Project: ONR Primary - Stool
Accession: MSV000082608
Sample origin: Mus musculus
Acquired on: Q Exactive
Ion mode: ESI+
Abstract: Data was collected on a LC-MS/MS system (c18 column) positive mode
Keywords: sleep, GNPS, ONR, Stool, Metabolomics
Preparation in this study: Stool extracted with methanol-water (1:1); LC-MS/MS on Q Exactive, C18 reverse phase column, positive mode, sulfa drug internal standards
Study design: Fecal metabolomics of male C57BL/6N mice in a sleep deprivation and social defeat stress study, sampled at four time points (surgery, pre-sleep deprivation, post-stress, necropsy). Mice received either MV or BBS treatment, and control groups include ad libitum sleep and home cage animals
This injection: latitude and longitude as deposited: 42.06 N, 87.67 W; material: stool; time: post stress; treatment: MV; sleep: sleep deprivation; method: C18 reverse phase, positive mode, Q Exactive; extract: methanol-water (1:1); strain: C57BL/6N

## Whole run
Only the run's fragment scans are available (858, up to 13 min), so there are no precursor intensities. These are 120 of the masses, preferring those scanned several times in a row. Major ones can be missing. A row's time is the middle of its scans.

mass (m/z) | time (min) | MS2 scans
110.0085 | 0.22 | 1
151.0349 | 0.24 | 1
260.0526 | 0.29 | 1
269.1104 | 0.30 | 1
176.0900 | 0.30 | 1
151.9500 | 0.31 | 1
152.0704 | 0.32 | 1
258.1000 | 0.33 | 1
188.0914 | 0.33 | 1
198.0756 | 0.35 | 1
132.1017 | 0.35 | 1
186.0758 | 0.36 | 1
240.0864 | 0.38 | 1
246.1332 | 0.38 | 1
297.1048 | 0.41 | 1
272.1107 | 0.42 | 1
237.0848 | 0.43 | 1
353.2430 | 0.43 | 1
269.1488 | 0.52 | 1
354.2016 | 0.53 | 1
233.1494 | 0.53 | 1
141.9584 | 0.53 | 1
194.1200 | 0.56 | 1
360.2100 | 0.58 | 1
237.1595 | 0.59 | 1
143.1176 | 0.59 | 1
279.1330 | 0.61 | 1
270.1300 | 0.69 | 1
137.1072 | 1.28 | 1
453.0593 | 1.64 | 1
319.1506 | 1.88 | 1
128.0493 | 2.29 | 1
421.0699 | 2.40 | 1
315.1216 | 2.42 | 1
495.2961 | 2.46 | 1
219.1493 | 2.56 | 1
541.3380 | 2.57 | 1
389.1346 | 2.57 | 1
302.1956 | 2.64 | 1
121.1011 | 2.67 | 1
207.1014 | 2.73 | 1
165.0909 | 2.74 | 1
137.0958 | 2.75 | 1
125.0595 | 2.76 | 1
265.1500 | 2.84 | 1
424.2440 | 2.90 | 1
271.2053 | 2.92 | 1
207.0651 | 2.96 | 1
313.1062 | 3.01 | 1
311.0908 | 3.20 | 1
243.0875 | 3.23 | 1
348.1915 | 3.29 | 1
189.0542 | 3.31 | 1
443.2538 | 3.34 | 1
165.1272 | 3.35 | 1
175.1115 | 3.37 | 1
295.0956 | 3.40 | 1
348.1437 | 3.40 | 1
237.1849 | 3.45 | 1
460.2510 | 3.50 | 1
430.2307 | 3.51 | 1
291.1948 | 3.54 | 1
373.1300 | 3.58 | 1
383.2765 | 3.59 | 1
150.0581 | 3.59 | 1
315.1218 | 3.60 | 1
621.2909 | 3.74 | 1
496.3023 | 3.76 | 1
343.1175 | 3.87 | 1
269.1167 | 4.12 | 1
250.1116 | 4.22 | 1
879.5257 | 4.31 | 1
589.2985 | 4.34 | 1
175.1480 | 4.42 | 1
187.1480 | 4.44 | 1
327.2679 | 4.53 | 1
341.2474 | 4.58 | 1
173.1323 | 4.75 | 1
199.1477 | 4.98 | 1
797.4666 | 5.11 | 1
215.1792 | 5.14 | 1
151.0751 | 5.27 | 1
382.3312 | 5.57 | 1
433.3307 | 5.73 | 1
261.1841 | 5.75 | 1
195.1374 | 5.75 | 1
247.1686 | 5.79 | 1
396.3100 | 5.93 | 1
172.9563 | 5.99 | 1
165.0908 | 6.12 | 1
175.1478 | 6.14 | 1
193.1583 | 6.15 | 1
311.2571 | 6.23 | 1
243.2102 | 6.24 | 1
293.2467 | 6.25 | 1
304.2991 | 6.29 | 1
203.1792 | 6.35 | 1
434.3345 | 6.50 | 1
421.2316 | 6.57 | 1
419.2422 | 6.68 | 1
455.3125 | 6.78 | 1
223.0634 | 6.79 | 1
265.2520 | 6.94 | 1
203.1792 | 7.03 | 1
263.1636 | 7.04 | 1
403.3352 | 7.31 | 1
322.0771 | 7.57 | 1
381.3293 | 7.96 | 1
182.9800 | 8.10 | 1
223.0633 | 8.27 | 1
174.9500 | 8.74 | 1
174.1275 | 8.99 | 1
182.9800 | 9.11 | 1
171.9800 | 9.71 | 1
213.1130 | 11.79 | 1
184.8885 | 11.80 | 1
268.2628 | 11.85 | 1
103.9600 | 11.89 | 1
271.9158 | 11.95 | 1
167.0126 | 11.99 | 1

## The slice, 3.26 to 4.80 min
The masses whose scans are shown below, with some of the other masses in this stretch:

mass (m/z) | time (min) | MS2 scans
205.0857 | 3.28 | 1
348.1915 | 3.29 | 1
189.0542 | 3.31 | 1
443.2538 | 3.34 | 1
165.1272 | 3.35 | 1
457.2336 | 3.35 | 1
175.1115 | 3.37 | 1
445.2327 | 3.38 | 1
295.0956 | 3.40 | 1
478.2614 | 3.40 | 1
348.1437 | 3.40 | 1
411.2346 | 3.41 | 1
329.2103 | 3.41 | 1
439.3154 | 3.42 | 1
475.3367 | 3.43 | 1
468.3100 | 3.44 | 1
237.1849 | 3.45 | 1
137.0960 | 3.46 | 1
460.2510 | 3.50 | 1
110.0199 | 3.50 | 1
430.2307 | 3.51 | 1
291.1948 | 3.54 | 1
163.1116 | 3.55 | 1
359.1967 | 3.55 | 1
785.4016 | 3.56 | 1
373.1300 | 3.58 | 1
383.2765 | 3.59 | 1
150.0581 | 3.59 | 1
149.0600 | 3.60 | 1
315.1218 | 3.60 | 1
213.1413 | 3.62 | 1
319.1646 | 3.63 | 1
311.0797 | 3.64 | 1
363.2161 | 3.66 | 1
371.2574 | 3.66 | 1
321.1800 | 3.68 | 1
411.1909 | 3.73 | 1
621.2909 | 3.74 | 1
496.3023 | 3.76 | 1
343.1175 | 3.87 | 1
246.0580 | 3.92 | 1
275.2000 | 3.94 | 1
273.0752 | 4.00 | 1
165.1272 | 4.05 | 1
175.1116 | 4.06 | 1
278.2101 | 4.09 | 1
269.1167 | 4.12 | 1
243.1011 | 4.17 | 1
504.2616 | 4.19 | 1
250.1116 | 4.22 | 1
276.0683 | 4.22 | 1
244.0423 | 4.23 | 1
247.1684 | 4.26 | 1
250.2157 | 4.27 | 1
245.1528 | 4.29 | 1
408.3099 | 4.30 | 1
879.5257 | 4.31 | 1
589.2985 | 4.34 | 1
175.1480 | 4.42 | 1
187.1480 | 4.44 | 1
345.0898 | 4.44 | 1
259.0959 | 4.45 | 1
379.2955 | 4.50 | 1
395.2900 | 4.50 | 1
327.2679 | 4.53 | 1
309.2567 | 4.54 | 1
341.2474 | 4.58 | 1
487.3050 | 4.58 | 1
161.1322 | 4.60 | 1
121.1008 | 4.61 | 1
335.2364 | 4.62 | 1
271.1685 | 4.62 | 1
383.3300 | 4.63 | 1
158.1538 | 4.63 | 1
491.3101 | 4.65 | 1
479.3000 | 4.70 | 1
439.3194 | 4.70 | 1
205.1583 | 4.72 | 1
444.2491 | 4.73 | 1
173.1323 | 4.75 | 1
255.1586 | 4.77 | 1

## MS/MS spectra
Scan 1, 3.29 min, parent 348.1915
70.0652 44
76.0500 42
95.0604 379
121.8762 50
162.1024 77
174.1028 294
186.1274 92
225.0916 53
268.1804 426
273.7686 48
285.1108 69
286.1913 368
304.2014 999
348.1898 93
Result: Ranked ion formulas (unconfirmed): C18H26N3O4+, score 0.78. The first would be C18H25N3O4 as [M+H]+. Under C18H26N3O4+: fragment formulas: 304.2014 C17H26N3O2+, 286.1913 C17H24N3O+, 268.1804 C17H22N3+, 225.0916 C15H13O2+, 186.1274 C13H16N+, 174.1028 C10H12N3+, 162.1024 C9H12N3+, 95.0604 C5H7N2+, 70.0652 C4H8N+. Neutral losses: CO2 to 304.2014.

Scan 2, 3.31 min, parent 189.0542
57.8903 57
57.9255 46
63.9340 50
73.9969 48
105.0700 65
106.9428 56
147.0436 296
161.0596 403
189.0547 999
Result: C11H9O3+; most likely C11H8O3 as [M+H]+. No structure assigned. Estimated probability 0.70.
Peak formulas, by exact mass: 189.0547 C11H9O3+ precursor; 161.0596 C10H9O2+; 147.0436 C9H7O2+; 105.0700 C8H9+
Structure candidates for C11H8O3 [M+H]+, most likely first: 9% 7-methoxynaphthalene-1,2-dione, COc1ccc2c(c1)C(=O)C(=O)C=C2; 5% Omphalone, Cc1coc(C2=CC(=O)C=CC2=O)c1; 4% (1-oxoinden-2-yl) acetate, CC(=O)OC1=Cc2ccccc2C1=O; 82% other

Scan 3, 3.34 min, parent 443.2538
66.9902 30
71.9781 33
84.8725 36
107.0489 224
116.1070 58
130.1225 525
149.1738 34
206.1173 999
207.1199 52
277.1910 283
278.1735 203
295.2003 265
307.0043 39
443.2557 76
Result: C25H35N2O5+; most likely C25H34N2O5 as [M+H]+. No structure assigned. Estimated probability 0.80.
Peak formulas, by exact mass: 443.2557 C25H35N2O5+ precursor; 295.2003 C16H27N2O3+; 278.1735 C16H24NO3+; 277.1910 C16H25N2O2+; 206.1173 C12H16NO2+; 130.1225 C7H16NO+; 116.1070 C6H14NO+; 107.0489 C7H7O+
Structure candidates for C25H34N2O5 [M+H]+, most likely first: 18% O=C(CCc1ccc(O)cc1)NCCCN(CCCCO)C(=O)CCc1ccc(O)cc1 (in silico); 82% other

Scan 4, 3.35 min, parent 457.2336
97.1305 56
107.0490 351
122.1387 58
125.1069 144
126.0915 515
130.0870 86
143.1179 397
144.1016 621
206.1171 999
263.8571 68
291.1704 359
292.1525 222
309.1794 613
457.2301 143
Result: Best ion formula, uncertain: C25H33N2O6+. Estimated probability 0.50.
Peak formulas, by exact mass: 457.2301 C25H33N2O6+ precursor; 309.1794 C16H25N2O4+; 291.1704 C16H23N2O3+; 206.1171 C12H16NO2+; 144.1016 C7H14NO2+; 143.1179 C7H15N2O+; 130.0870 C6H12NO2+; 126.0915 C7H12NO+; 125.1069 C7H13N2+; 107.0490 C7H7O+
Structure candidates for C25H32N2O6 [M+H]+, most likely first: 12% O=C(O)CCCN(CCCNC(=O)CCc1ccc(O)cc1)C(=O)CCc1ccc(O)cc1 (in silico); 88% other

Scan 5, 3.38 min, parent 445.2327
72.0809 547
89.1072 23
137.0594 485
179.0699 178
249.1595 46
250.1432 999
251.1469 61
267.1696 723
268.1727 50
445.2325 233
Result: Tentatively JBIR-94, COc1cc(CCC(=O)NCCCCNC(=O)CCc2ccc(O)c(OC)c2)ccc1O (C24H32N2O6, [M+H]+). Estimated probability 0.70. Likely class: Phenols.
Peak formulas, by exact mass: 445.2325 C24H33N2O6+ precursor; 267.1696 C14H23N2O3+; 250.1432 C14H20NO3+; 249.1595 C14H21N2O2+; 179.0699 C10H11O3+; 137.0594 C8H9O2+; 72.0809 C4H10N+
Structure candidates for C24H32N2O6 [M+H]+, most likely first: 70% JBIR-94, COc1cc(CCC(=O)NCCCCNC(=O)CCc2ccc(O)c(OC)c2)ccc1O; 30% other

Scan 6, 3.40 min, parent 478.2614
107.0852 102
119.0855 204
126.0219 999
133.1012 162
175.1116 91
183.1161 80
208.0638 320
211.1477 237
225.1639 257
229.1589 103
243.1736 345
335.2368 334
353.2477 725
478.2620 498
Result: C26H40NO5S+; most likely C26H43NO7S as [M+H-2H2O]+. No structure assigned. Estimated probability 0.73. Likely class: Steroids and steroid derivatives.
Peak formulas, by exact mass: 478.2620 C26H40NO5S+ precursor; 353.2477 C24H33O2+; 335.2368 C24H31O+; 243.1736 C17H23O+; 229.1589 C16H21O+; 225.1639 C17H21+; 211.1477 C16H19+; 208.0638 C7H14NO4S+; 183.1161 C14H15+; 175.1116 C12H15O+; 133.1012 C10H13+; 126.0219 C2H8NO3S+; 119.0855 C9H11+; 107.0852 C8H11+
Structure candidates, most likely first: 7% CC(CCC(=O)NCCS(=O)(=O)O)C1CCC2C3C=CC4CC(=O)CCC4(C)C3CC(O)C12C as [M+H-H2O]+ (in silico); 4% CC(CCC(=O)NCCS(=O)(=O)O)C1CCC2=C3CCC4CC(=O)CCC4(C)C3C=CC21C as [M+H]+ (in silico); 89% other

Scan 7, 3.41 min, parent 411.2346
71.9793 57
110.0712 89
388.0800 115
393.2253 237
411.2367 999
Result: Best ion formula, uncertain: C20H36NaO7+. A better scan would help confirm this.

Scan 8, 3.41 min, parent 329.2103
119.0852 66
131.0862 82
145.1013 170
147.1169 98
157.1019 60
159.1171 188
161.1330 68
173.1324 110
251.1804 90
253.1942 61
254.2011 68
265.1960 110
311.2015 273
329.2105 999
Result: Ion formula C21H29O3+; adduct and structure open. Estimated probability 0.99.
Peak formulas, by exact mass: 329.2105 C21H29O3+ precursor; 311.2015 C21H27O2+; 265.1960 C20H25+; 253.1942 C19H25+; 173.1324 C13H17+; 161.1330 C12H17+; 159.1171 C12H15+; 157.1019 C12H13+; 147.1169 C11H15+; 145.1013 C11H13+; 131.0862 C10H11+; 119.0852 C9H11+

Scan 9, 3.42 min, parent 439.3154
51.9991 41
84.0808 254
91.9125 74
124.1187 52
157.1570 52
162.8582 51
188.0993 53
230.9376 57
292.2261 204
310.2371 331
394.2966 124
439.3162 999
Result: Best ion formula, uncertain: C24H43N2O5+. A better scan would help confirm this. Estimated probability 0.72.
Peak formulas, by exact mass: 439.3162 C24H43N2O5+ precursor; 394.2966 C23H40NO4+; 310.2371 C18H32NO3+; 292.2261 C18H30NO2+; 84.0808 C5H10N+

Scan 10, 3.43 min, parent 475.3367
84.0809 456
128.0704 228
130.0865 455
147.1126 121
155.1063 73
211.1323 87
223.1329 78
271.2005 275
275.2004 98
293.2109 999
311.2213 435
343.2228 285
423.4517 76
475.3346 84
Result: Best ion formula, uncertain: C24H47N2O7+. Estimated probability 0.59.
Peak formulas, by exact mass: 475.3346 C24H47N2O7+ precursor; 343.2228 C17H31N2O5+; 311.2213 C18H31O4+; 271.2005 C14H27N2O3+; 223.1329 C13H19O3+; 211.1323 C12H19O3+; 155.1063 C9H15O2+; 147.1126 C6H15N2O2+; 130.0865 C6H12NO2+; 128.0704 C6H10NO2+; 84.0809 C5H10N+

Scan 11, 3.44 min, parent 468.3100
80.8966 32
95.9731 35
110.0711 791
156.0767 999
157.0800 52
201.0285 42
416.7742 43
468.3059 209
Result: Low-mass fragments fit 156.0767 C6H10N3O2+, 110.0711 C5H8N3+. Commonly read as 110.0711 (histidine immonium), though other structures fit.

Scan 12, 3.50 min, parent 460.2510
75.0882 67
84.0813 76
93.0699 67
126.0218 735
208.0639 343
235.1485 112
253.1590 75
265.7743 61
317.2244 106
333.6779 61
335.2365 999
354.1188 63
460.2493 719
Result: Best ion formula, uncertain: C26H38NO4S+. Estimated probability 0.52.
Peak formulas, by exact mass: 460.2493 C26H38NO4S+ precursor; 335.2365 C24H31O+; 253.1590 C18H21O+; 235.1485 C18H19+; 208.0639 C7H14NO4S+; 126.0218 C2H8NO3S+; 93.0699 C7H9+; 84.0813 C5H10N+
Structure candidates for C26H41NO6S [M+H-2H2O]+, most likely first: 12% CC(CCC(=O)NCCS(=O)(=O)O)C1CCC2C3C(=O)CC4CC(O)CCC4(C)C3C=CC12C (in silico); 88% other

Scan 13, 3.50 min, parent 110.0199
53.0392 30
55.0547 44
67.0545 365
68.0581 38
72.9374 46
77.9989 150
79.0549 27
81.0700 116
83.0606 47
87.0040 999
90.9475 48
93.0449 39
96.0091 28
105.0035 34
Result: Not annotated.

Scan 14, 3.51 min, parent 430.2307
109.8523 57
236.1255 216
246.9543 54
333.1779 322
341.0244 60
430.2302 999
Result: Best ion formula, uncertain: C21H33N3NaO5+. Estimated probability 0.90.
Peak formulas, by exact mass: 430.2302 C21H33N3NaO5+ precursor; 333.1779 C16H26N2NaO4+; 236.1255 C11H19NNaO3+

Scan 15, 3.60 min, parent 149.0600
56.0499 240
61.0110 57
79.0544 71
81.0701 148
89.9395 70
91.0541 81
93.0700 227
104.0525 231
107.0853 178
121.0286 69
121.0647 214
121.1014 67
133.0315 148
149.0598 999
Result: Ion formula C9H9O2+; adduct and structure open.

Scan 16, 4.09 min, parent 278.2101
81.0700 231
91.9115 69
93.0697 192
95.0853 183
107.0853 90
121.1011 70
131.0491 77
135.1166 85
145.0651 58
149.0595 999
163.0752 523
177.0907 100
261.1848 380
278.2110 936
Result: Ion formula C17H28NO2+; adduct and structure open. Estimated probability 0.99.
Peak formulas, by exact mass: 278.2110 C17H28NO2+ precursor; 261.1848 C17H25O2+; 177.0907 C11H13O2+; 163.0752 C10H11O2+; 149.0595 C9H9O2+; 145.0651 C10H9O+; 135.1166 C10H15+; 131.0491 C9H7O+; 121.1011 C9H13+; 107.0853 C8H11+; 95.0853 C7H11+; 93.0697 C7H9+; 81.0700 C6H9+

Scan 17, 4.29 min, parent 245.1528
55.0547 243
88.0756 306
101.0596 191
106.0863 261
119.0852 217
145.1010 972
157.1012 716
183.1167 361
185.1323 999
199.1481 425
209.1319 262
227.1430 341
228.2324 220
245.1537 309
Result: Neutral losses: H2O to 227.1430, 2 H2O to 209.1319, CH2O2 to 199.1481, C2H4O2 to 185.1323. Low-mass fragments fit 157.1012 C12H13+, 145.1010 C11H13+, 119.0852 C9H11+, 101.0596 C5H9O2+, 55.0547 C4H7+.

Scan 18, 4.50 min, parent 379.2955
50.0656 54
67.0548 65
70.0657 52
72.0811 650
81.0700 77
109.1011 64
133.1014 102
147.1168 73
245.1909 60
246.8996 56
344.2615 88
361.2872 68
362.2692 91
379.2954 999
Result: Ion formula C22H39N2O3+; adduct and structure open. Estimated probability 0.99.
Peak formulas, by exact mass: 379.2954 C22H39N2O3+ precursor; 362.2692 C22H36NO3+; 147.1168 C11H15+; 133.1014 C10H13+; 109.1011 C8H13+; 81.0700 C6H9+; 72.0811 C4H10N+; 70.0657 C4H8N+; 67.0548 C5H7+

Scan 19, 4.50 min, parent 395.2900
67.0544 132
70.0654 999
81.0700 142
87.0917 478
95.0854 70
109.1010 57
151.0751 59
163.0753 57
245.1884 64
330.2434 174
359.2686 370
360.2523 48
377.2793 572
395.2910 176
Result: C22H39N2O4+; most likely C22H38N2O4 as [M+H]+. No structure assigned. Estimated probability 0.84.
Peak formulas, by exact mass: 395.2910 C22H39N2O4+ precursor; 377.2793 C22H37N2O3+; 360.2523 C22H34NO3+; 359.2686 C22H35N2O2+; 330.2434 C21H32NO2+; 163.0753 C10H11O2+; 151.0751 C9H11O2+; 109.1010 C8H13+; 95.0854 C7H11+; 87.0917 C4H11N2+; 81.0700 C6H9+; 70.0654 C4H8N+; 67.0544 C5H7+

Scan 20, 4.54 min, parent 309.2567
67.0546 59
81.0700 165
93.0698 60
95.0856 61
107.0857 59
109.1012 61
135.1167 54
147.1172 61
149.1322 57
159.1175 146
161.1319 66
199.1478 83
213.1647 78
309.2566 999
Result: Ion formula C23H33+; adduct and structure open. This ion alone may not settle the call. Estimated probability 0.93.
Peak formulas, by exact mass: 309.2566 C23H33+ precursor; 199.1478 C15H19+; 161.1319 C12H17+; 159.1175 C12H15+; 149.1322 C11H17+; 147.1172 C11H15+; 135.1167 C10H15+; 109.1012 C8H13+; 107.0857 C8H11+; 95.0856 C7H11+; 93.0698 C7H9+; 81.0700 C6H9+; 67.0546 C5H7+

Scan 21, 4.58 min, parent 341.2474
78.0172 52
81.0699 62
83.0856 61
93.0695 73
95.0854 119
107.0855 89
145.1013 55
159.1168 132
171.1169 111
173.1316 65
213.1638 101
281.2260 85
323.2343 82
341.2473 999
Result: Ion formula C23H33O2+; adduct and structure open. Estimated probability 1.00.
Peak formulas, by exact mass: 341.2473 C23H33O2+ precursor; 281.2260 C21H29+; 213.1638 C16H21+; 173.1316 C13H17+; 171.1169 C13H15+; 159.1168 C12H15+; 145.1013 C11H13+; 107.0855 C8H11+; 95.0854 C7H11+; 93.0695 C7H9+; 83.0856 C6H11+; 81.0699 C6H9+

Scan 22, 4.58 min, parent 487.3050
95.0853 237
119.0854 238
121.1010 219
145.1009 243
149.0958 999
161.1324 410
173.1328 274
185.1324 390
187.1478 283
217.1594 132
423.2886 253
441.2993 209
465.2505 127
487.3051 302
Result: Ion formula C29H43O6+; adduct and structure open. Estimated probability 1.00.
Peak formulas, by exact mass: 487.3051 C29H43O6+ precursor; 441.2993 C28H41O4+; 423.2886 C28H39O3+; 217.1594 C15H21O+; 187.1478 C14H19+; 185.1324 C14H17+; 173.1328 C13H17+; 161.1324 C12H17+; 149.0958 C10H13O+; 145.1009 C11H13+; 121.1010 C9H13+; 119.0854 C9H11+; 95.0853 C7H11+

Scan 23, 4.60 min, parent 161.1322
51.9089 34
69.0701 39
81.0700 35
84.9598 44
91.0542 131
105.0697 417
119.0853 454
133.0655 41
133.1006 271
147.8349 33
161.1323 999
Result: Ion formula C12H17+; adduct and structure open. Estimated probability 1.00.
Peak formulas, by exact mass: 161.1323 C12H17+ precursor; 133.1006 C10H13+; 119.0853 C9H11+; 105.0697 C8H9+; 91.0542 C7H7+; 81.0700 C6H9+; 69.0701 C5H9+

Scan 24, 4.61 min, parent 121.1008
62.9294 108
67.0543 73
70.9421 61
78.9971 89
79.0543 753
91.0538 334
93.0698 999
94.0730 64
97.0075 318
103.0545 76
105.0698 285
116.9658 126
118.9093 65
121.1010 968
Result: Ion formula C9H13+; adduct and structure open. Estimated probability 1.00.
Peak formulas, by exact mass: 121.1010 C9H13+ precursor; 105.0698 C8H9+; 93.0698 C7H9+; 91.0538 C7H7+; 79.0543 C6H7+; 67.0543 C5H7+

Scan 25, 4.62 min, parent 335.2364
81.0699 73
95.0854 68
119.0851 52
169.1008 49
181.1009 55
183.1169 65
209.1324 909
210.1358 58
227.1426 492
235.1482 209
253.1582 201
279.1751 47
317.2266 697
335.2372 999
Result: Best ion formula, uncertain: C24H31O+. Estimated probability 0.85.
Peak formulas, by exact mass: 335.2372 C24H31O+ precursor; 317.2266 C24H29+; 279.1751 C20H23O+; 253.1582 C18H21O+; 235.1482 C18H19+; 227.1426 C16H19O+; 209.1324 C16H17+; 183.1169 C14H15+; 181.1009 C14H13+; 169.1008 C13H13+; 119.0851 C9H11+; 95.0854 C7H11+; 81.0699 C6H9+

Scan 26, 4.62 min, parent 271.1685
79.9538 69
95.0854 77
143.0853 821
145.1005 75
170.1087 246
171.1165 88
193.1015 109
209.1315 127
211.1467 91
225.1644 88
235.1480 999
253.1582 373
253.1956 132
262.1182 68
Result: Ion formula C18H23O2+; adduct and structure open. Estimated probability 0.99.
Peak formulas, by exact mass: 253.1582 C18H21O+; 235.1480 C18H19+; 225.1644 C17H21+; 209.1315 C16H17+; 193.1015 C15H13+; 171.1165 C13H15+; 170.1087 C13H14+•; 145.1005 C11H13+; 143.0853 C11H11+; 95.0854 C7H11+

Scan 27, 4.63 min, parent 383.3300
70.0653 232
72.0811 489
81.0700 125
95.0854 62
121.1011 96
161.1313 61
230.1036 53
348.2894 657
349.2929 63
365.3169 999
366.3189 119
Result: Low-mass fragments fit 121.1011 C9H13+, 95.0854 C7H11+, 81.0700 C6H9+, 72.0811 C4H10N+, 70.0653 C4H8N+. Commonly read as 70.0653 (proline immonium), though other structures fit.

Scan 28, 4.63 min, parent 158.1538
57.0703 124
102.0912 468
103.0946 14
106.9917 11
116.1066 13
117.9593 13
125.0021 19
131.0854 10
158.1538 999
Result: C9H20NO+; most likely C9H19NO as [M+H]+. No structure assigned. Estimated probability 0.98.
Peak formulas, by exact mass: 158.1538 C9H20NO+ precursor; 102.0912 C5H12NO+; 57.0703 C4H9+

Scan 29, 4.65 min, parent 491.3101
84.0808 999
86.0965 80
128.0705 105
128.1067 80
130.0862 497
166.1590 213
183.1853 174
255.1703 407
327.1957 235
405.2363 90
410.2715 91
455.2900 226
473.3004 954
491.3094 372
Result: Best ion formula, uncertain: C27H43N2O6+. Estimated probability 0.77.
Peak formulas, by exact mass: 491.3094 C27H43N2O6+ precursor; 473.3004 C27H41N2O5+; 455.2900 C27H39N2O4+; 405.2363 C22H33N2O5+; 327.1957 C21H27O3+; 255.1703 C13H23N2O3+; 183.1853 C11H23N2+; 166.1590 C11H20N+; 130.0862 C6H12NO2+; 128.1067 C7H14NO+; 128.0705 C6H10NO2+; 86.0965 C5H12N+; 84.0808 C5H10N+

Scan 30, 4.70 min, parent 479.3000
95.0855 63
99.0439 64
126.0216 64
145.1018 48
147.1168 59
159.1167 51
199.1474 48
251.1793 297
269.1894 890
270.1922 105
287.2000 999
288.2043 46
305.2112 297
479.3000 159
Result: C27H43O7+; most likely C27H42O7 as [M+H]+. No structure assigned. Estimated probability 0.96. Likely class: Steroids and steroid derivatives.
Peak formulas, by exact mass: 479.3000 C27H43O7+ precursor; 305.2112 C19H29O3+; 287.2000 C19H27O2+; 269.1894 C19H25O+; 251.1793 C19H23+; 199.1474 C15H19+; 159.1167 C12H15+; 147.1168 C11H15+; 145.1018 C11H13+; 99.0439 C5H7O2+; 95.0855 C7H11+

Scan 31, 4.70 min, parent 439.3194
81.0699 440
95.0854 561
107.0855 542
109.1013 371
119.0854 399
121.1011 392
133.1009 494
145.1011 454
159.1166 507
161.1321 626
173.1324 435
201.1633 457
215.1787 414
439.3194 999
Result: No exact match. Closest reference: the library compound, CC(=CCCC(C)C1CCC2(C)C3=CCC4C(C)(C)C(=O)CCC4(C)C3CCC12C)C(=O)O ([M+H]+ 455.3520), shifted by -16.0313 (-CH4). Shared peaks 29, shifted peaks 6. Likely C29H42O3, observed as [M+H]+. Treat the relationship as a lead only.
Peak formulas, by exact mass: 439.3194 C29H43O3+ precursor; 215.1787 C16H23+; 201.1633 C15H21+; 173.1324 C13H17+; 161.1321 C12H17+; 159.1166 C12H15+; 145.1011 C11H13+; 133.1009 C10H13+; 121.1011 C9H13+; 119.0854 C9H11+; 109.1013 C8H13+; 107.0855 C8H11+; 95.0854 C7H11+; 81.0699 C6H9+

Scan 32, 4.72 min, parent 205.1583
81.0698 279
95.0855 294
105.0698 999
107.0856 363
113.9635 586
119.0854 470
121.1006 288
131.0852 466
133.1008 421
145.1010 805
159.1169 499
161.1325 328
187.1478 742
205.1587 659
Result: Ion formula C14H21O+; adduct and structure open. Estimated probability 1.00.
Peak formulas, by exact mass: 205.1587 C14H21O+ precursor; 187.1478 C14H19+; 161.1325 C12H17+; 159.1169 C12H15+; 145.1010 C11H13+; 133.1008 C10H13+; 131.0852 C10H11+; 121.1006 C9H13+; 119.0854 C9H11+; 107.0856 C8H11+; 105.0698 C8H9+; 95.0855 C7H11+; 81.0698 C6H9+

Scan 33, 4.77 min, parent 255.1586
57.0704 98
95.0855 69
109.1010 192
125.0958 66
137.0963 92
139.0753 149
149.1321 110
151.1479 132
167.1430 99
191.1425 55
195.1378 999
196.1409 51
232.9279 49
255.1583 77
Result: C14H23O4+; most likely C14H22O4 as [M+H]+. No structure assigned. Estimated probability 0.90.
Peak formulas, by exact mass: 255.1583 C14H23O4+ precursor; 195.1378 C12H19O2+; 191.1425 C13H19O+; 167.1430 C11H19O+; 151.1479 C11H19+; 149.1321 C11H17+; 139.0753 C8H11O2+; 137.0963 C9H13O+; 125.0958 C8H13O+; 109.1010 C8H13+; 95.0855 C7H11+; 57.0704 C4H9+

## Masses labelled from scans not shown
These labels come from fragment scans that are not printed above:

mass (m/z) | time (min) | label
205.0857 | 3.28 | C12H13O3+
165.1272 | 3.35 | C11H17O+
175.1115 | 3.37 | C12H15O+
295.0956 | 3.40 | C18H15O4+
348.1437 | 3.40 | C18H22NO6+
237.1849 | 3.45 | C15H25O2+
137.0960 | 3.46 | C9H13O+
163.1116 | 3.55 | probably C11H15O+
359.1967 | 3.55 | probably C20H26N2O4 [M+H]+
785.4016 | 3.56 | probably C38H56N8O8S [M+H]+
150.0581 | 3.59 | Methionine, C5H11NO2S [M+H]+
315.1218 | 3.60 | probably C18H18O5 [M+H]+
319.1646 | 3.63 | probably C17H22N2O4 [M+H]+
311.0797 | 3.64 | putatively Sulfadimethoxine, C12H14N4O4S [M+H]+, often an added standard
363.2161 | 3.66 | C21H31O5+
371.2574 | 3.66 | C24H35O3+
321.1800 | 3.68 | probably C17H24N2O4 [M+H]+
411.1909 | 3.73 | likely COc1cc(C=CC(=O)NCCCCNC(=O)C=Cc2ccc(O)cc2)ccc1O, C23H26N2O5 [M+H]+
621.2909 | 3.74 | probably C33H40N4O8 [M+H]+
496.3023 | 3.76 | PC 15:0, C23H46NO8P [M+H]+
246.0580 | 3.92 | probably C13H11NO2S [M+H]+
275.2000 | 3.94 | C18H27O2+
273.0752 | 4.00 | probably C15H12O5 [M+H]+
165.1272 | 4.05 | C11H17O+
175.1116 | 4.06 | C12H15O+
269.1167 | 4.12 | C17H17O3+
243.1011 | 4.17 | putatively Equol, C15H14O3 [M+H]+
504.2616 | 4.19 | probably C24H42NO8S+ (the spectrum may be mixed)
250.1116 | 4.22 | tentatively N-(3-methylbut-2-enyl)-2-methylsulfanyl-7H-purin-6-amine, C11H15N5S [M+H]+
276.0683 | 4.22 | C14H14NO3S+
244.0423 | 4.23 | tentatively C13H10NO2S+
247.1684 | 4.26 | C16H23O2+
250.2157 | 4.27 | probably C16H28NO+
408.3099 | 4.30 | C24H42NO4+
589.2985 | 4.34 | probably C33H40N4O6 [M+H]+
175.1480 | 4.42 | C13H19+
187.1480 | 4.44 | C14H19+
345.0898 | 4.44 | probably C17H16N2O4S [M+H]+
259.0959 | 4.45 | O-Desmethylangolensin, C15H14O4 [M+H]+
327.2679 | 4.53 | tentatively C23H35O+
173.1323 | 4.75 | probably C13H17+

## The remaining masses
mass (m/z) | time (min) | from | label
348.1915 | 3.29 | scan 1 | not assigned
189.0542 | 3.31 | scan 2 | probably C11H8O3 [M+H]+
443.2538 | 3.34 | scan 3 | probably C25H34N2O5 [M+H]+
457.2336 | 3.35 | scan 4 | tentatively C25H33N2O6+
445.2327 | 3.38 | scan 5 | tentatively JBIR-94, C24H32N2O6 [M+H]+
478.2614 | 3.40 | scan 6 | probably C26H43NO7S [M+H-2H2O]+
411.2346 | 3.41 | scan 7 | tentatively C20H36NaO7+
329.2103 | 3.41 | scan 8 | C21H29O3+
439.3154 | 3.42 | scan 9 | tentatively C24H43N2O5+
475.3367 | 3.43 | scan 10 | tentatively C24H47N2O7+
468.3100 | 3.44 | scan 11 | not assigned
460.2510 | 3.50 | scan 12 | tentatively C26H38NO4S+
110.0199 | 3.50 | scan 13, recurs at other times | not assigned (perhaps background, or a peak's tail)
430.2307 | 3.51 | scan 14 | tentatively C21H33N3NaO5+
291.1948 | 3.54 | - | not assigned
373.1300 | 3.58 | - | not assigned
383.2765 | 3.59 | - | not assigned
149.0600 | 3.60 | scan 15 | probably C9H9O2+
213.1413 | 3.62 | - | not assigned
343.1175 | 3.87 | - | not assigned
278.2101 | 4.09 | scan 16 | C17H28NO2+
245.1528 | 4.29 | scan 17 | not assigned
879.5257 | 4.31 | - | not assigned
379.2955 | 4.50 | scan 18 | C22H39N2O3+
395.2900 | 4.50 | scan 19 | probably C22H38N2O4 [M+H]+
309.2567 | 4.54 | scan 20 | probably C23H33+
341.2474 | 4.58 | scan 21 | C23H33O2+
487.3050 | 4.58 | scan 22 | C29H43O6+
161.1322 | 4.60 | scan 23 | C12H17+
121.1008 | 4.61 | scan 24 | C9H13+
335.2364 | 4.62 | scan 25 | tentatively C24H31O+
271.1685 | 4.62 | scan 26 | C18H23O2+
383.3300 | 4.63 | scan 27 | not assigned
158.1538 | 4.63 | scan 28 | probably C9H19NO [M+H]+
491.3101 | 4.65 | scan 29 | tentatively C27H43N2O6+
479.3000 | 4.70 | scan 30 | probably C27H42O7 [M+H]+
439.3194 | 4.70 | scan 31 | probably C29H42O3 [M+H]+
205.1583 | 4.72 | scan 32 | C14H21O+
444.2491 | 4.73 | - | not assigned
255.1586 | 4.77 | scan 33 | probably C14H22O4 [M+H]+